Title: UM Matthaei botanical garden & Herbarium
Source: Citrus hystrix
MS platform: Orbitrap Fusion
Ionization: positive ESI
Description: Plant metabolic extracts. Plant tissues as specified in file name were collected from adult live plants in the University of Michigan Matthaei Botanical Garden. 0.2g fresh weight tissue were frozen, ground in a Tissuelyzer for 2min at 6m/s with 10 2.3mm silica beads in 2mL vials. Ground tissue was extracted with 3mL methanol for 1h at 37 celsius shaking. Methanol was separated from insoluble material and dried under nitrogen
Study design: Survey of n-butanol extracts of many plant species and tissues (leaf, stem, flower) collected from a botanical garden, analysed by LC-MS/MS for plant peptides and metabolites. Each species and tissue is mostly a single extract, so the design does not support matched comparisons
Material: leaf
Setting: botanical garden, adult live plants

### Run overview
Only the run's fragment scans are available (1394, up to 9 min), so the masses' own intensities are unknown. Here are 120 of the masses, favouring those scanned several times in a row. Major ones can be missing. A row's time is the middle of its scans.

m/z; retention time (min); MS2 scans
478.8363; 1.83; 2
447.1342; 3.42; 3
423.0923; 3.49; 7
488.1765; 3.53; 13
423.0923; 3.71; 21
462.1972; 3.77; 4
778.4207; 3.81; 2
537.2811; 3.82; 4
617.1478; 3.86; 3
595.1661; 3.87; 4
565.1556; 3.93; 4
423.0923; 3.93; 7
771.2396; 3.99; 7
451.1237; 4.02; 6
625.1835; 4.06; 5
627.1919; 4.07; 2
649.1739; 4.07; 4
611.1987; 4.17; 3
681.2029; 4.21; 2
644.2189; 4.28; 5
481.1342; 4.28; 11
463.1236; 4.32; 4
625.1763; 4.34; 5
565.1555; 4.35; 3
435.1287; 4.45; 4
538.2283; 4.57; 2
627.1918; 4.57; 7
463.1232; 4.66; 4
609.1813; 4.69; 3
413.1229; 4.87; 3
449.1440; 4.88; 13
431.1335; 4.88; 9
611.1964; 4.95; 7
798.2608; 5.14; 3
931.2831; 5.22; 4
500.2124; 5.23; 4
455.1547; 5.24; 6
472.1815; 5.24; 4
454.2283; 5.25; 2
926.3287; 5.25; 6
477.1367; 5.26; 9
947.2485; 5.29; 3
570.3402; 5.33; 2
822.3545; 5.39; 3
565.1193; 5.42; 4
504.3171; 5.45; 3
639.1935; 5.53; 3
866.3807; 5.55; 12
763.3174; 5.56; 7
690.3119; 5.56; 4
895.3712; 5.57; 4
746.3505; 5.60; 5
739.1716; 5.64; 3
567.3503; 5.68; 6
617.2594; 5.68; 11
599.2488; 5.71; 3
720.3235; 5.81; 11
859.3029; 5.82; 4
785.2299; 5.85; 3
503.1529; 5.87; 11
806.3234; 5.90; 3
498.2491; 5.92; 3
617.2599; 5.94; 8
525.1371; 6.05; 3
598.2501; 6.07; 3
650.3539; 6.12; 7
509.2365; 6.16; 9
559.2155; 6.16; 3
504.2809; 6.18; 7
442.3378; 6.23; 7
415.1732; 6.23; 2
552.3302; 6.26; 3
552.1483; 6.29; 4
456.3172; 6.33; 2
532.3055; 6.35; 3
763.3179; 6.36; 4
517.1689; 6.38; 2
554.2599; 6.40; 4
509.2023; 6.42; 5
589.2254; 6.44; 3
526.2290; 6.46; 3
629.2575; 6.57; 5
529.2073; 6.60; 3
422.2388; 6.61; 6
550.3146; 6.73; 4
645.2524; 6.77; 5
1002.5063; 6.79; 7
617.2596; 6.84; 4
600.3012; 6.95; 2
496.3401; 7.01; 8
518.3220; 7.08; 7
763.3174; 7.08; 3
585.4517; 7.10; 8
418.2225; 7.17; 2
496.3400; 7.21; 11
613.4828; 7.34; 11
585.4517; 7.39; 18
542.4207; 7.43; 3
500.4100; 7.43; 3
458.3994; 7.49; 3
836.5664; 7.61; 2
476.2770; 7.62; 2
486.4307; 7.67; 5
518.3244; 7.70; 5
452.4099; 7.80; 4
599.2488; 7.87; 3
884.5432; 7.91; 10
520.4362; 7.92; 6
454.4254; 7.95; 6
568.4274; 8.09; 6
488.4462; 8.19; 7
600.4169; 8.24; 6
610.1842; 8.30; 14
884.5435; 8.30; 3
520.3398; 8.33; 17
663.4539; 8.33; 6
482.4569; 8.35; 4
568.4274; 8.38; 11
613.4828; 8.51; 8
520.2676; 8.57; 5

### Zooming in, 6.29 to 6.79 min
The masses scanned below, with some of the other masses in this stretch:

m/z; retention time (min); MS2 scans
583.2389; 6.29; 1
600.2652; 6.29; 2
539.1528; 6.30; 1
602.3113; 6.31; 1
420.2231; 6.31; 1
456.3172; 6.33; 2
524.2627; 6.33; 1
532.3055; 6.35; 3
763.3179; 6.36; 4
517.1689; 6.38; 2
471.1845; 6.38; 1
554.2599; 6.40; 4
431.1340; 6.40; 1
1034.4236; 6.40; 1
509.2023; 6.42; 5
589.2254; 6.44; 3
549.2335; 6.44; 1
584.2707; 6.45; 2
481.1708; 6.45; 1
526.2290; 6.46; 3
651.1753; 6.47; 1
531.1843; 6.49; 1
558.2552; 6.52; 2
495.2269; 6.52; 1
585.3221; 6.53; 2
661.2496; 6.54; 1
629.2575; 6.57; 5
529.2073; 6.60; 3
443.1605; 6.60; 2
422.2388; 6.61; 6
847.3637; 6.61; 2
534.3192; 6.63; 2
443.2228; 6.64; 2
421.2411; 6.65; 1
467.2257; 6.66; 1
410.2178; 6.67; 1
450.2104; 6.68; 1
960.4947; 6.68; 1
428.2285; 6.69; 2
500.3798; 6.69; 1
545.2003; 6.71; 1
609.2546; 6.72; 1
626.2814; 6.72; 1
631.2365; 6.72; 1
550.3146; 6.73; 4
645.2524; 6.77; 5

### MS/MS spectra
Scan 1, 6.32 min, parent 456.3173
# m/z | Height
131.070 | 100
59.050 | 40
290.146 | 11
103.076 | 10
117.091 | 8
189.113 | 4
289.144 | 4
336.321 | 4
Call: Likely formula C21H42O9 ([M+NH4]+, ion C21H46NO9+).
Chance of each structure for C21H42O9 [M+NH4]+:
  CC(O)COC(C)COC(C)COC(C)COC(C)COC(C)COC(C)C(=O)O (in silico), p=15%
  CC(O)COC(C)COC(C)COC(C)COC(C)COC(C)COCCC(=O)O, p=5%
  other, p=80%

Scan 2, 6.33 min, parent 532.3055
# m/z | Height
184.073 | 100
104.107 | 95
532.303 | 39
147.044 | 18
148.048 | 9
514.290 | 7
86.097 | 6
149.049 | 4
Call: Peaks explained: 184.073 C5H15NO4P+, 147.044 C9H7O2+, 104.107 C5H14NO+. Probably PC 18:3, C26H46NO8P, as [M+H]+.

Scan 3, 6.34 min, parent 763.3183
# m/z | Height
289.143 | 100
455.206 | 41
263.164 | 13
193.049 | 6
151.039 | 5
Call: Likely formula C38H50O16 ([M+H]+, ion C38H51O16+).

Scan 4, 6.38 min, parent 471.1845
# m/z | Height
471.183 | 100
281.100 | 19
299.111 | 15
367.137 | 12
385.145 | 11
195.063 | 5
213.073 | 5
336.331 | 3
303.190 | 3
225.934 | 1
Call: [M+Na]+ of C20H32O11, probably CC(O)CC(=O)OC(C)CC(=O)OC(C)CC(=O)OC(C)CC(=O)OC(C)CC(=O)O.
Chance of each structure for C20H32O11 [M+Na]+:
  CC(O)CC(=O)OC(C)CC(=O)OC(C)CC(=O)OC(C)CC(=O)OC(C)CC(=O)O, p=78%
  other, p=22%

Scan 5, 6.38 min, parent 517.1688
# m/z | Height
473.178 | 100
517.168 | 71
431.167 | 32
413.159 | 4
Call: Likely formula C24H30O11 ([M+Na]+, ion C24H30NaO11+).

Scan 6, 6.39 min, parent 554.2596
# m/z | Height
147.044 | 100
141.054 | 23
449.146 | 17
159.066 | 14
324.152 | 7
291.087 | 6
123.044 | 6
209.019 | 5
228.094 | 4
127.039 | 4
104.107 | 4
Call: Likely formula C27H36O11 ([M+NH4]+, ion C27H40NO11+).

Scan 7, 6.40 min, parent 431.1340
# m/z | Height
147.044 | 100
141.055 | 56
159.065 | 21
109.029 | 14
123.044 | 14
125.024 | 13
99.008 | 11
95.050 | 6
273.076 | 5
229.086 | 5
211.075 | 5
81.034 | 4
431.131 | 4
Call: Fragments: 159.065 C7H11O4+, 147.044 C9H7O2+, 141.055 C7H9O3+, 109.029 C6H5O2+. Likely formula C22H22O9 ([M+H]+, ion C22H23O9+).

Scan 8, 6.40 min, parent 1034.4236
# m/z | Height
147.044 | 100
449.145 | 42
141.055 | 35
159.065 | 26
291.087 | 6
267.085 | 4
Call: Fragments with one fitting formula: 159.065 C7H11O4+, 141.055 C7H9O3+.

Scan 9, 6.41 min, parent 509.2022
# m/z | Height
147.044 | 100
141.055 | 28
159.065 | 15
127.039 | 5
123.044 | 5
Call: Composition C25H33O11+; not identified further.

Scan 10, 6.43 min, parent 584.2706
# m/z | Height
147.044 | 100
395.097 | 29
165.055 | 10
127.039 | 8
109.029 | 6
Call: Fragment formulas: 395.097 C18H19O10+, 165.055 C9H9O3+, 147.044 C9H7O2+. Likely formula C28H38O12 ([M+NH4]+, ion C28H42NO12+).

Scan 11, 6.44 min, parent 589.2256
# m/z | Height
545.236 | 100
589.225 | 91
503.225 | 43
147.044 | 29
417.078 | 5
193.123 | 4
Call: Comes out with scan 10, and together they fit one molecule, C28H38O12, as [M+NH4]+ there and [M+Na]+ here. That would make the ion C28H38NaO12+.

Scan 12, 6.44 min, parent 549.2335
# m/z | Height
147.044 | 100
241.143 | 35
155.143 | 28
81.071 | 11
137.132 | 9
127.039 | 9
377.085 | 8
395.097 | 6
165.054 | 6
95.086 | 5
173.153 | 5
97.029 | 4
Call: Likely formula C28H36O11 ([M+H]+, ion C28H37O11+).

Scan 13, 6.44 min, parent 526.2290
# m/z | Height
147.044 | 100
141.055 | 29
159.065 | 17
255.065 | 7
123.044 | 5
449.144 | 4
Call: Assigned product ions: 449.144 C22H25O10+, 255.065 C15H11O4+, 159.065 C7H11O4+, 147.044 C9H7O2+, 141.055 C7H9O3+, 123.044 C7H7O2+. Likely formula C25H32O11 ([M+NH4]+, ion C25H36NO11+).

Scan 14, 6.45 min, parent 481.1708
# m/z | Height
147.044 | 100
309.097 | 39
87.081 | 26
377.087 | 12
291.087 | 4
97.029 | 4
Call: Formula only (level 4): ion C23H29O11+; adduct uncertain.

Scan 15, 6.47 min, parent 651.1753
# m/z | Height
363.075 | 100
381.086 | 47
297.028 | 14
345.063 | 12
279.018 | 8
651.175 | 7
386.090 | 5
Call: Unknown.

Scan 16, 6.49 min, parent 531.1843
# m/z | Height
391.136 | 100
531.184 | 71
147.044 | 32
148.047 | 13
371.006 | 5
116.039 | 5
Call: Comes out with scan 13, and the two masses fit one molecule, C25H32O11, as [M+NH4]+ there and [M+Na]+ here. The ion is then C25H32NaO11+.

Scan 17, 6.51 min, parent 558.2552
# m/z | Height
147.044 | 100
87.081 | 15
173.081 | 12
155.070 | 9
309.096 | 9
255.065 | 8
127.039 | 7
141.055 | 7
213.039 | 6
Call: Peaks explained: 147.044 C9H7O2+, 87.081 C5H11O+. Likely formula C26H36O12 ([M+NH4]+, ion C26H40NO12+).

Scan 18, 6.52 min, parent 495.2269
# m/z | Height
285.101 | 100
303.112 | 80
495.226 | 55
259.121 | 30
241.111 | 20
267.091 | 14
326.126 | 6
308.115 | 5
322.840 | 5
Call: No annotation.

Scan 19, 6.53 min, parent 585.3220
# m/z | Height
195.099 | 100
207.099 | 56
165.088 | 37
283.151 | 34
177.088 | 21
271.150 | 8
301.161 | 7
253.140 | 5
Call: No annotation.

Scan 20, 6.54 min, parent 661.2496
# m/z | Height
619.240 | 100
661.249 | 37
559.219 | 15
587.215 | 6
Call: Neutral losses: C2H2O to 619.240. Ion formula probably C33H41O14+. This ion alone may not settle the call.

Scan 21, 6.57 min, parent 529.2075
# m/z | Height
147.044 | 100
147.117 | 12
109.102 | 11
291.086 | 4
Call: Fragment formulas: 291.086 C15H15O6+, 147.117 C11H15+, 147.044 C9H7O2+, 109.102 C8H13+. Ion formula probably C28H33O10+.

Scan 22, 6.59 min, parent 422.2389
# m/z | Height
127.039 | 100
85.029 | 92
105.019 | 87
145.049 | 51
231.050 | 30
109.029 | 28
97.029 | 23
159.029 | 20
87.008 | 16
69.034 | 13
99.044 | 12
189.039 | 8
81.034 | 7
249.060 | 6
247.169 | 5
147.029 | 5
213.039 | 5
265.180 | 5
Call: Likely formula C19H32O9 ([M+NH4]+, ion C19H36NO9+).
Chance of each structure for C19H32O9 [M+NH4]+:
  CC(C)=CCCC(C)CCOC1OC(COC(=O)CC(=O)O)C(O)C(O)C1O, p=34%
  other, p=66%

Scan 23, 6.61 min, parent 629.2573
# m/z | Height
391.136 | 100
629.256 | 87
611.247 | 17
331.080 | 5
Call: Neutral losses: H2O to 611.247. Fragments: 611.247 C31H40NaO11+, 391.136 C18H24NaO8+, 331.080 C15H16NaO7+. Likely formula C31H42O12 ([M+Na]+, ion C31H42NaO12+).

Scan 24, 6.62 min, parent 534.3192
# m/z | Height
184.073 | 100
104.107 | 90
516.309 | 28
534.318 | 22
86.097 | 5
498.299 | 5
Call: Neutral losses: H2O to 516.309. Fragments: 184.073 C5H15NO4P+, 104.107 C5H14NO+. Probably PC 18:2, C26H48NO8P, as [M+H]+.

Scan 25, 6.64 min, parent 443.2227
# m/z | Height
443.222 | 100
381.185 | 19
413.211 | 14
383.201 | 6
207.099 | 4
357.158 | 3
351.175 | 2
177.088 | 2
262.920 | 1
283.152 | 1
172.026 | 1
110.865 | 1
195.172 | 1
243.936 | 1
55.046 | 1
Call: Neutral losses: C2H4O2 to 383.201. Assigned product ions: 413.211 C15H30N6NaO6+, 383.201 C14H28N6NaO5+, 381.185 C14H26N6NaO5+. [M+Na]+ of C16H32N6O7; a weak lead is COCOCN(COC)c1nc(N(COC)COC)nc(N(COC)COC)n1 or something close to it.
Chance of each structure for C16H32N6O7 [M+Na]+:
  COCOCN(COC)c1nc(N(COC)COC)nc(N(COC)COC)n1, p=27%
  COCN(COC)c1nc(N(COC)COC)nc(N(COC)COCCO)n1 (in silico), p=12%
  other, p=61%

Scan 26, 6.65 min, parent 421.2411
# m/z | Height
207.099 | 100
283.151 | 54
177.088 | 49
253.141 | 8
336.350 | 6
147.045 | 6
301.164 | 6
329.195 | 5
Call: Appears at about the same time as scan 25, and together they fit one molecule, C16H32N6O7, as [M+Na]+ there and [M+H]+ here. [M+H]+ of C16H32N6O7, probably COCOCN(COC)c1nc(N(COC)COC)nc(N(COC)COC)n1.
Chance of each structure for C16H32N6O7 [M+H]+:
  COCOCN(COC)c1nc(N(COC)COC)nc(N(COC)COC)n1, p=75%
  other, p=25%

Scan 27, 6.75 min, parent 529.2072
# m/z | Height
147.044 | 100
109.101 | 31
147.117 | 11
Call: Fragment formulas: 147.117 C11H15+, 147.044 C9H7O2+, 109.101 C8H13+. Ion formula probably C28H33O10+.

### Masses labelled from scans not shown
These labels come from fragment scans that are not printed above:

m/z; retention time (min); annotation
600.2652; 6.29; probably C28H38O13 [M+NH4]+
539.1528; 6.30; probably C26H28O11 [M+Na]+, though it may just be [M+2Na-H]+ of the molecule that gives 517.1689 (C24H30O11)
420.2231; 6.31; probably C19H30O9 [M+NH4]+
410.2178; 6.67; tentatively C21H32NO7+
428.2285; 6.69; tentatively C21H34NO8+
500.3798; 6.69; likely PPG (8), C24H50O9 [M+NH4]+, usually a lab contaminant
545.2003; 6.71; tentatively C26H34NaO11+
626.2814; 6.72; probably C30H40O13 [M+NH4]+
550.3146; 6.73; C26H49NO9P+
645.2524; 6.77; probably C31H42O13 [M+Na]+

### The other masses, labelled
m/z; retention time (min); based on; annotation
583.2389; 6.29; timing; probably [M+H]+ of the molecule that gives 600.2652 (C28H38O13)
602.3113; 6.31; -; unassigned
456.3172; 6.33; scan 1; probably C21H42O9 [M+NH4]+
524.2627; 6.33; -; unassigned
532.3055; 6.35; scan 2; likely PC 18:3, C26H46NO8P [M+H]+
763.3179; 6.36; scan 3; probably C38H50O16 [M+H]+
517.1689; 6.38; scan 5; probably C24H30O11 [M+Na]+
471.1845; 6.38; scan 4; likely CC(O)CC(=O)OC(C)CC(=O)OC(C)CC(=O)OC(C)CC(=O)OC(C)CC(=O)O, C20H32O11 [M+Na]+
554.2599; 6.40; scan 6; probably C27H36O11 [M+NH4]+
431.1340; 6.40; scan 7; probably C22H22O9 [M+H]+
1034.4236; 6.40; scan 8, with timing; probably [2M+NH4]+ of the molecule that gives 526.2290 (C25H32O11)
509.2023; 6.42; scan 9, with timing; probably [M+H]+ of the molecule that gives 526.2290 (C25H32O11)
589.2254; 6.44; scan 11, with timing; probably [M+Na]+ of the molecule that gives 584.2707 (C28H38O12)
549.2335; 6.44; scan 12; probably C28H36O11 [M+H]+
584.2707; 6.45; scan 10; probably C28H38O12 [M+NH4]+
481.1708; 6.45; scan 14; C23H29O11+
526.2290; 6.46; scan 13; probably C25H32O11 [M+NH4]+
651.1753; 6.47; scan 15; unassigned
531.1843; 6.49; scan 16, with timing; probably [M+Na]+ of the molecule that gives 526.2290 (C25H32O11)
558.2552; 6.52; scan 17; probably C26H36O12 [M+NH4]+
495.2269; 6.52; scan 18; unassigned
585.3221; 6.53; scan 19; unassigned
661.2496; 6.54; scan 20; tentatively C33H41O14+
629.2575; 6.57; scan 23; probably C31H42O12 [M+Na]+
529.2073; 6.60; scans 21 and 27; tentatively C28H33O10+
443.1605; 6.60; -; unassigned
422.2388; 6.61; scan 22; probably C19H32O9 [M+NH4]+
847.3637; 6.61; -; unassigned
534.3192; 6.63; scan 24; likely PC 18:2, C26H48NO8P [M+H]+
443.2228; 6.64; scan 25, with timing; probably [M+Na]+ of the molecule that gives 421.2411 (likely COCOCN(COC)c1nc(N(COC)COC)nc(N(COC)COC)n1), usually a lab contaminant
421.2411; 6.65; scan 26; likely COCOCN(COC)c1nc(N(COC)COC)nc(N(COC)COC)n1, C16H32N6O7 [M+H]+, usually a lab contaminant
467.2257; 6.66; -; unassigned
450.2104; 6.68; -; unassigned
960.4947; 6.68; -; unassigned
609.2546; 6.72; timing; probably [M+H]+ of the molecule that gives 626.2814 (C30H40O13)
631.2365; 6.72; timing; probably [M+Na]+ of the molecule that gives 626.2814 (C30H40O13)

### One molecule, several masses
- At 6.29 min, 2 masses probably come from one molecule, C28H38O13: 600.2652 [M+NH4]+ and 583.2389 [M+H]+.
- At 6.45 min, 2 masses probably come from one molecule, C28H38O12: 584.2707 [M+NH4]+ and 589.2254 [M+Na]+.
- At 6.46 min, 4 masses probably come from one molecule, C25H32O11: 526.2290 [M+NH4]+, 509.2023 [M+H]+, 531.1843 [M+Na]+ and 1034.4236 [2M+NH4]+.
- At 6.65 min, 2 masses probably come from one molecule, likely COCOCN(COC)c1nc(N(COC)COC)nc(N(COC)COC)n1 (C16H32N6O7), usually a lab contaminant: 421.2411 [M+H]+ and 443.2228 [M+Na]+.
- At 6.72 min, 3 masses probably come from one molecule, C30H40O13: 626.2814 [M+NH4]+, 609.2546 [M+H]+ and 631.2365 [M+Na]+.